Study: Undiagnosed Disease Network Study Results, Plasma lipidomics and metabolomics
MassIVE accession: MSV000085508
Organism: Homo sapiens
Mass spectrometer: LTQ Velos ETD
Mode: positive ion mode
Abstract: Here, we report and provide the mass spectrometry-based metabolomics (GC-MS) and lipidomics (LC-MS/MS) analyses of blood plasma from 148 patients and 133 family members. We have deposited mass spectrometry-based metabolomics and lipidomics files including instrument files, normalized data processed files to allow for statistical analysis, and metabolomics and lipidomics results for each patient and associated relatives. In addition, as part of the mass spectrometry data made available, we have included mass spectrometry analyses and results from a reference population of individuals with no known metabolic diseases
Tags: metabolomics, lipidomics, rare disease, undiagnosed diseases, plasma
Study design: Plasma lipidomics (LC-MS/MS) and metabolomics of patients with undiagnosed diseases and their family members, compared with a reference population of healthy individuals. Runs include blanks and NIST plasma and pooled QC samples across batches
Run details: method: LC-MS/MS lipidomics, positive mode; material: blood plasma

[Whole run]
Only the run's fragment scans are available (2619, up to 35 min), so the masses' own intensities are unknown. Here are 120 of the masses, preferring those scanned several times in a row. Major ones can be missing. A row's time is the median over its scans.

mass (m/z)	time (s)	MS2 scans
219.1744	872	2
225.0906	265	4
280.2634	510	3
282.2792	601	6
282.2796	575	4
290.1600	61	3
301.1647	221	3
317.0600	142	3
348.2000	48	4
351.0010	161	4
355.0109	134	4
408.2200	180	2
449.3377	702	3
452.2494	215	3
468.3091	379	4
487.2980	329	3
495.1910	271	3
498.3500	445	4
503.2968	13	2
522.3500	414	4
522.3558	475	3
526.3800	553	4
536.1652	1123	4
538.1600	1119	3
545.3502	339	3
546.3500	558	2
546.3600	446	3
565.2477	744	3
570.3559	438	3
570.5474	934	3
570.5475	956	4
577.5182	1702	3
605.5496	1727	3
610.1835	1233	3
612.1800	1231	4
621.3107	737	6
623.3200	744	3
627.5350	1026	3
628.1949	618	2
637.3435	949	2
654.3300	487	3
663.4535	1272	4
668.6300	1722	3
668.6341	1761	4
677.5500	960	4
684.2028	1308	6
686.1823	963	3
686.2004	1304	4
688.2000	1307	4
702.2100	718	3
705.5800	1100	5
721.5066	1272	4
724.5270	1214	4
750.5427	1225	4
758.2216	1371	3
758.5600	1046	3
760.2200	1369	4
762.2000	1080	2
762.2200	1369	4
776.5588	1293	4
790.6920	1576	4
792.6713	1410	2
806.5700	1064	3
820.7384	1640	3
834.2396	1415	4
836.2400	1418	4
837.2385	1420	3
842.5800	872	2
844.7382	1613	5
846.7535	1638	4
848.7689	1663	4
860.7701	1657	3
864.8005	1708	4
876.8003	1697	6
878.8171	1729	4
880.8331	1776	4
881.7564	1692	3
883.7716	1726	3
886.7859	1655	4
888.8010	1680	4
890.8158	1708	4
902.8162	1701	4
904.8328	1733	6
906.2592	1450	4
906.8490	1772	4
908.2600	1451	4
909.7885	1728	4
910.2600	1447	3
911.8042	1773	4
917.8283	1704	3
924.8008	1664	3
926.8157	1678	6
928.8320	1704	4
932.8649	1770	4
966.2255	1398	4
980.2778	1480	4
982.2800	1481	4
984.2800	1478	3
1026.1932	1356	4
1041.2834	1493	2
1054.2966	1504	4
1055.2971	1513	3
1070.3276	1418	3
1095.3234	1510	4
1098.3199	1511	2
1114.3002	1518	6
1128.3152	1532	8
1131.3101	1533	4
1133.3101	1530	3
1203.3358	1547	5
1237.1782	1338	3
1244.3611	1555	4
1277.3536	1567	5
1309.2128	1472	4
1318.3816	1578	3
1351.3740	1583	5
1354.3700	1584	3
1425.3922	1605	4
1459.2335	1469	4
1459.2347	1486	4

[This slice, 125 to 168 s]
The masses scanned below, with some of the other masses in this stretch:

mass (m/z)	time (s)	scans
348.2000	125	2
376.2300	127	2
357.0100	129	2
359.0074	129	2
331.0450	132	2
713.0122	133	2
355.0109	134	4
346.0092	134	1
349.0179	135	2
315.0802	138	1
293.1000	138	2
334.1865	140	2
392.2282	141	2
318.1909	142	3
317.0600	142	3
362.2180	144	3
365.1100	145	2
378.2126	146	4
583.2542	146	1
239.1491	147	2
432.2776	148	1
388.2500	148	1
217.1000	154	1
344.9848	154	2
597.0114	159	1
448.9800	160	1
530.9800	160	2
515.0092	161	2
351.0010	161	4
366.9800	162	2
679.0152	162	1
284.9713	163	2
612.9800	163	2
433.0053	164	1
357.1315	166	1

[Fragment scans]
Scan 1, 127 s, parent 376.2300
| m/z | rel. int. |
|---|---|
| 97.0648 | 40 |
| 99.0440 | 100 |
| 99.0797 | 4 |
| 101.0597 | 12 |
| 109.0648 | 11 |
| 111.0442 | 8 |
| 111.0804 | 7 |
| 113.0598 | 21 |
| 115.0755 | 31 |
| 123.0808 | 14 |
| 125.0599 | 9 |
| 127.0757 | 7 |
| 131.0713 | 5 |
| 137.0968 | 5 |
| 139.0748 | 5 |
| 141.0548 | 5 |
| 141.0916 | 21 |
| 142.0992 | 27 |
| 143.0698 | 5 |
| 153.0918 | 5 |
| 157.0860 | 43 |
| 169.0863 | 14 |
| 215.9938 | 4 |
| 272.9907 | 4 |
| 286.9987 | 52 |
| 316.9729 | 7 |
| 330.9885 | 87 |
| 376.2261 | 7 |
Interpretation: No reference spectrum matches. No confident formula. By mass alone: 157.0860 C8H13O3+, 153.0918 C9H13O2+, 141.0916 C8H13O2+, 141.0548 C7H9O3+, 127.0757 C7H11O2+, 125.0599 C7H9O2+, 123.0808 C8H11O+, 115.0755 C6H11O2+, 113.0598 C6H9O2+, 111.0442 C6H7O2+, 109.0648 C7H9O+.

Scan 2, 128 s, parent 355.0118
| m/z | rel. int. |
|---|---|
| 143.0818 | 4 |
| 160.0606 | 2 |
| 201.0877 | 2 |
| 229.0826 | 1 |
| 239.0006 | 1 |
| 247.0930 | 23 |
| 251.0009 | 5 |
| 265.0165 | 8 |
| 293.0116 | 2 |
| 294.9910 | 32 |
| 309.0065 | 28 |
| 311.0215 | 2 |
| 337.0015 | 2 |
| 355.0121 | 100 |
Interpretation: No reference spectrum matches. No confident formula. Mass differences fit CH2O2 to 309.0065, C2H4O2 to 294.9910. By mass alone: 143.0818 C6H11N2O2+.

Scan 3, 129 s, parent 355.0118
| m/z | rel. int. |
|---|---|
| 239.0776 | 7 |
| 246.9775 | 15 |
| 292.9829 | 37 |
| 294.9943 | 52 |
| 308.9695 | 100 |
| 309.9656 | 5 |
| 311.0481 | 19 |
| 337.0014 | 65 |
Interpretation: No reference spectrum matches. No confident formula. Mass differences fit H2O to 337.0014, C2H6O to 308.9695.

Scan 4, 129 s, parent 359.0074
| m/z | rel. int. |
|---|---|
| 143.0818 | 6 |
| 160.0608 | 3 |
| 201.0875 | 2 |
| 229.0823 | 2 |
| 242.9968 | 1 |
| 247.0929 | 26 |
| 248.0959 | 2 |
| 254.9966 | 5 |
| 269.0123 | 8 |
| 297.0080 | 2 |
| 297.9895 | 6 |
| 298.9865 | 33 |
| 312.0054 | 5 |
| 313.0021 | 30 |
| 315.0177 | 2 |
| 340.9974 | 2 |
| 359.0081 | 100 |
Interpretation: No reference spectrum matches. No confident formula. Mass differences fit CH2O2 to 313.0021, C2H4O2 to 298.9865. By mass alone: 143.0818 C6H11N2O2+.

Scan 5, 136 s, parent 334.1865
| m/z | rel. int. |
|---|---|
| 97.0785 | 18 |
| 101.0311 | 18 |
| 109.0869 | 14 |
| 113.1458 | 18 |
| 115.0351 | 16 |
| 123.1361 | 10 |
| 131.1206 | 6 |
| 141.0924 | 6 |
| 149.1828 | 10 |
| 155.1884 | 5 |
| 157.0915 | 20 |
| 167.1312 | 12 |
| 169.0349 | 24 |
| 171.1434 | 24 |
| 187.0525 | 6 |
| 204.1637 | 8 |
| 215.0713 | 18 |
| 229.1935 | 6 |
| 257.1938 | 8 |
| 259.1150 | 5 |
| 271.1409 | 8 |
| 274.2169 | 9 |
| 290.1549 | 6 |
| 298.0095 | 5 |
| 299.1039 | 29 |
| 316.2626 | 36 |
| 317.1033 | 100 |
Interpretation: Best ion formula, uncertain: C15H28NO7+. This scan alone may not settle the call. Much of the strong signal is not assigned to this ion.

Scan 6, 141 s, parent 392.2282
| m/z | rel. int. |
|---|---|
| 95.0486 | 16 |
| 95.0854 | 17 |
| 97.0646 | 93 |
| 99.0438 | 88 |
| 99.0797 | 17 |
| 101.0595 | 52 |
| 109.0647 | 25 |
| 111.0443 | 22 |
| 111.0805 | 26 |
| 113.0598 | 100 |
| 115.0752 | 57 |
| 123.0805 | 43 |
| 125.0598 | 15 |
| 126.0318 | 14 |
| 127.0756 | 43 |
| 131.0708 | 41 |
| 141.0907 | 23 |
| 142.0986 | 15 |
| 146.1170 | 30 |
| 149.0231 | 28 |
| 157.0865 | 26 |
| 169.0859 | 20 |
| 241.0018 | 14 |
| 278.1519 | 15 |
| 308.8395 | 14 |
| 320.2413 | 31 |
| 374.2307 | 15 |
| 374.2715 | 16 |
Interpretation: Best ion formula, uncertain: C18H34NO8+. (p = 0.64).
Peak formulas, by exact mass:
95.0486 C6H7O+
95.0854 C7H11+
97.0646 C6H9O+
99.0438 C5H7O2+
99.0797 C6H11O+
101.0595 C5H9O2+
109.0647 C7H9O+
111.0443 C6H7O2+
111.0805 C7H11O+
113.0598 C6H9O2+
115.0752 C6H11O2+
123.0805 C8H11O+
125.0598 C7H9O2+
126.0318 C6H6O3+•
127.0756 C7H11O2+
131.0708 C6H11O3+
141.0907 C8H13O2+
149.0231 C8H5O3+
157.0865 C8H13O3+
169.0859 C9H13O3+
278.1519 C16H22O4+•

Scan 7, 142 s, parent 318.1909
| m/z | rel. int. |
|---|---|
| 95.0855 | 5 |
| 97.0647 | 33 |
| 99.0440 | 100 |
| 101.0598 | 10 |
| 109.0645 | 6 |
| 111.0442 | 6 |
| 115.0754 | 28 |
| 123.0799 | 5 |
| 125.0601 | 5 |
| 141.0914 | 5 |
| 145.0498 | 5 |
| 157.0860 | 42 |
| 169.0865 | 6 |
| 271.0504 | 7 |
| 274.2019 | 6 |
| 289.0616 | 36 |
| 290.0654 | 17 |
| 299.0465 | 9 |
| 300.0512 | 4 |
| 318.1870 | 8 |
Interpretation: Likely formula C15H24O6 ([M+NH4]+, ion C15H28NO6+). This scan alone may not settle the call. (p = 0.87).
Peak formulas, by exact mass:
95.0855 C7H11+
97.0647 C6H9O+
99.0440 C5H7O2+
101.0598 C5H9O2+
109.0645 C7H9O+
111.0442 C6H7O2+
115.0754 C6H11O2+
123.0799 C8H11O+
125.0601 C7H9O2+
141.0914 C8H13O2+
145.0498 C6H9O4+
157.0860 C8H13O3+
169.0865 C9H13O3+
274.2019 C14H28NO4+ loss of CO2

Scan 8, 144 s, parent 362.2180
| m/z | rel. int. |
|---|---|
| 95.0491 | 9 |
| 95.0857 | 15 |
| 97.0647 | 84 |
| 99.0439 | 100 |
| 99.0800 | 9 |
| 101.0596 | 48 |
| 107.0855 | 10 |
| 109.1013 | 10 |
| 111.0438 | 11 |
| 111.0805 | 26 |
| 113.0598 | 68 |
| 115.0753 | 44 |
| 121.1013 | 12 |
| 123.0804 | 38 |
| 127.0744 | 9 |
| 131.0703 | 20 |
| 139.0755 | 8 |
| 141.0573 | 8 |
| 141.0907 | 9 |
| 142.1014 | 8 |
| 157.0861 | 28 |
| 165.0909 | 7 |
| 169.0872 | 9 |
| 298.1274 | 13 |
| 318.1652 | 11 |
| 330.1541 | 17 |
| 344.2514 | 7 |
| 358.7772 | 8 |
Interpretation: Likely formula C17H28O7 ([M+NH4]+, ion C17H32NO7+). (p = 0.77).
Peak formulas, by exact mass:
95.0491 C6H7O+
95.0857 C7H11+
97.0647 C6H9O+
99.0439 C5H7O2+
99.0800 C6H11O+
101.0596 C5H9O2+
107.0855 C8H11+
109.1013 C8H13+
111.0438 C6H7O2+
111.0805 C7H11O+
113.0598 C6H9O2+
115.0753 C6H11O2+
121.1013 C9H13+
123.0804 C8H11O+
131.0703 C6H11O3+
139.0755 C8H11O2+
141.0907 C8H13O2+
157.0861 C8H13O3+
165.0909 C10H13O2+

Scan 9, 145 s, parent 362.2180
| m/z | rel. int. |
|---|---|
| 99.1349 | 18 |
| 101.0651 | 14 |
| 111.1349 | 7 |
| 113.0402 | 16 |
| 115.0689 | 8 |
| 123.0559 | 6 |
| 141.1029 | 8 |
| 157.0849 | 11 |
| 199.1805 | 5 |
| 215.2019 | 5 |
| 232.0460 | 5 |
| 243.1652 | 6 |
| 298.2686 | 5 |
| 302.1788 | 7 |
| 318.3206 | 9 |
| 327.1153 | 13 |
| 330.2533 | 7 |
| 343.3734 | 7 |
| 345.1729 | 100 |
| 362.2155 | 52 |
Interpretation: The ion is C17H32NO7+. This scan alone may not settle the call. Much of the strong signal is not assigned to this ion.

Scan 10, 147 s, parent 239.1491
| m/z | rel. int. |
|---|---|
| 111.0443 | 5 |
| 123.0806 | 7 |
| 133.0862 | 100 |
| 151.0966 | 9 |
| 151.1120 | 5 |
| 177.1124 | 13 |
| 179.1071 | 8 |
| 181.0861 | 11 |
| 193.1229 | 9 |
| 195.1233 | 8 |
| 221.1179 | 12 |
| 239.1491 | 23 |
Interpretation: Likely pentaethylene glycol, OCCOCCOCCOCCOCCO (C10H22O6, [M+H]+). (p = 0.88).
Candidates for C10H22O6 [M+H]+, with the chance of each:
pentaethylene glycol, OCCOCCOCCOCCOCCO (0.88)
something else (0.12)
Peak formulas, by exact mass:
111.0443 C6H7O2+
123.0806 C8H11O+
133.0862 C6H13O3+
151.0966 C6H15O4+ loss of C4H8O2
177.1124 C8H17O4+ loss of C2H6O2
195.1233 C8H19O5+ loss of C2H4O
239.1491 C10H23O6+ (precursor)

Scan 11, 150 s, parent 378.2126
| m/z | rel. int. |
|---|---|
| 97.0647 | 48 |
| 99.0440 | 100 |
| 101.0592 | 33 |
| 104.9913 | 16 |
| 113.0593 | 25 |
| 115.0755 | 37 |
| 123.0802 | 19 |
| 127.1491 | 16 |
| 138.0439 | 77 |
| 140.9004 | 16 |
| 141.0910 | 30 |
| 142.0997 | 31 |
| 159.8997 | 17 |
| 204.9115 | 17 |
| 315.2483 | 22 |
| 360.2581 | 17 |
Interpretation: Best ion formula, uncertain: C17H32NO8+. Another ion of the same compound would help confirm this. (p = 0.56).
Peak formulas, by exact mass:
97.0647 C6H9O+
99.0440 C5H7O2+
101.0592 C5H9O2+
113.0593 C6H9O2+
115.0755 C6H11O2+
123.0802 C8H11O+
127.1491 C9H19+
141.0910 C8H13O2+

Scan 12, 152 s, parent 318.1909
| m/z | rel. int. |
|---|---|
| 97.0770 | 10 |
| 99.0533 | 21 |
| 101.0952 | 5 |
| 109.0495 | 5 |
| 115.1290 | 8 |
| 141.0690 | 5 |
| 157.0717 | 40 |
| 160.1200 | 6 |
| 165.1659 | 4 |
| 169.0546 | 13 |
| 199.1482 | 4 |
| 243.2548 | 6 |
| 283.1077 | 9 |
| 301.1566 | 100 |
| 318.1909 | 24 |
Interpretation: The ion is C15H28NO6+. This scan alone may not settle the call. Much of the strong signal is not assigned to this ion.

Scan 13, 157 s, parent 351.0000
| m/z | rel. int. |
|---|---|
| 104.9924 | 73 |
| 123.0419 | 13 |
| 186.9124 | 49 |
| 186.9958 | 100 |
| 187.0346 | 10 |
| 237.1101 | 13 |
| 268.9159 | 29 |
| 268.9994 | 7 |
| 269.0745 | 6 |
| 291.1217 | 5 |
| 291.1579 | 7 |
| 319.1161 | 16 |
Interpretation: Likely salt cluster ion: C8H12O8Na5+. This scan alone may not settle the call. (p = 0.90)

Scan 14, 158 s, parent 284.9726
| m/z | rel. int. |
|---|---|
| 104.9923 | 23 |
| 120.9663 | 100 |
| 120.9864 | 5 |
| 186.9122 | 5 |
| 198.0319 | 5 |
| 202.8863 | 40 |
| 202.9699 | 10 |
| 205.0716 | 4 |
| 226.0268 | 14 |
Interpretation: Reads as inorganic or metal-containing ion. (p = 0.80)

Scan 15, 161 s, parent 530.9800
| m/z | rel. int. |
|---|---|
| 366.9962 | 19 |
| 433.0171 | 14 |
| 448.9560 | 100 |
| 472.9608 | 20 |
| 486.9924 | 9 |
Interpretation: Reads as inorganic or metal-containing ion. This scan alone may not settle the call. (p = 0.78)

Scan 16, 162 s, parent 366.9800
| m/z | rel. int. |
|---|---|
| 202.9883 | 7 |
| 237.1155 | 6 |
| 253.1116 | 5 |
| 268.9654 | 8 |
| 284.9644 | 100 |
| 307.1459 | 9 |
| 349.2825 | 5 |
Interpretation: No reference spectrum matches. Ranked ion formulas (unconfirmed): C12H7N4O6S2+, score 0.10.

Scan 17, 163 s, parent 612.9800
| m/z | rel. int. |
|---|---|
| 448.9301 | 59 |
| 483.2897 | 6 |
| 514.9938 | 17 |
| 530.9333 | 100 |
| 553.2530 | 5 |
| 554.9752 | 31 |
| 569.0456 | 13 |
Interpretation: Reads as inorganic or metal-containing ion. This scan alone may not settle the call. (p = 0.78)

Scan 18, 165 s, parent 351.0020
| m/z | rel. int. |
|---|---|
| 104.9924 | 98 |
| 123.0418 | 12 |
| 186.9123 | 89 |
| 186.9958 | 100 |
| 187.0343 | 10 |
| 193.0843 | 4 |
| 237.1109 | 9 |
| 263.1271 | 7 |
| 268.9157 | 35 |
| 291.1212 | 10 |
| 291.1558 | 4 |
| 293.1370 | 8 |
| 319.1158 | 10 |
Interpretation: Likely salt cluster ion: C8H12O8Na5+. This scan alone may not settle the call. (p = 0.95)

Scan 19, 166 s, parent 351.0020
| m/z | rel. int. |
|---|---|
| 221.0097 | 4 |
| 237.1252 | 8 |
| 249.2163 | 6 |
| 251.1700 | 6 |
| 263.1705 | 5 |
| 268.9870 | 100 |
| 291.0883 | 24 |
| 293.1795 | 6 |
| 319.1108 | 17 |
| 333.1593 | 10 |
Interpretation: Likely salt cluster ion: C8H12O8Na5+. This scan alone may not settle the call. (p = 0.95)

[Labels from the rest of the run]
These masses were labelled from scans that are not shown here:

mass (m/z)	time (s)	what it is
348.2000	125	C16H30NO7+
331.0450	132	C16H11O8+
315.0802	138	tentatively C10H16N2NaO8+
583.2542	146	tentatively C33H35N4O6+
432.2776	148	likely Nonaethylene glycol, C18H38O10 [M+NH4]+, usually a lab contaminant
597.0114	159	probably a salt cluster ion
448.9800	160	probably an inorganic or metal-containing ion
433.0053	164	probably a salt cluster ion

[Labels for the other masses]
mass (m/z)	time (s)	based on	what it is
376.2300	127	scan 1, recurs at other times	unknown (perhaps background, or a peak's tail)
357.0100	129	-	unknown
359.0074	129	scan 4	unknown
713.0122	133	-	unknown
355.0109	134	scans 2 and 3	unknown
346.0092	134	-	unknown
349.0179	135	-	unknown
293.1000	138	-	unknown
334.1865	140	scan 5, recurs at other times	tentatively C15H28NO7+ (the spectrum may be mixed) (perhaps background, or a peak's tail)
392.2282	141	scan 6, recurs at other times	tentatively C18H34NO8+ (perhaps background, or a peak's tail)
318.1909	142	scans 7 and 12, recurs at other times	probably C15H24O6 [M+NH4]+ (perhaps background, or a peak's tail)
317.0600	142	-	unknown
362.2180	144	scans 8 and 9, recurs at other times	probably C17H28O7 [M+NH4]+ (perhaps background, or a peak's tail)
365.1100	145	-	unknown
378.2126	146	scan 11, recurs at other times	tentatively C17H32NO8+ (perhaps background, or a peak's tail)
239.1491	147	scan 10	likely pentaethylene glycol, C10H22O6 [M+H]+, usually a lab contaminant
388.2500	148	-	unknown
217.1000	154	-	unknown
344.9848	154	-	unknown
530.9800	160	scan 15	probably an inorganic or metal-containing ion
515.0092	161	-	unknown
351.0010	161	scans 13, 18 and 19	probably a salt cluster ion
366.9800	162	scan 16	unknown
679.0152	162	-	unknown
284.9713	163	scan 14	probably an inorganic or metal-containing ion
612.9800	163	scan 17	probably an inorganic or metal-containing ion
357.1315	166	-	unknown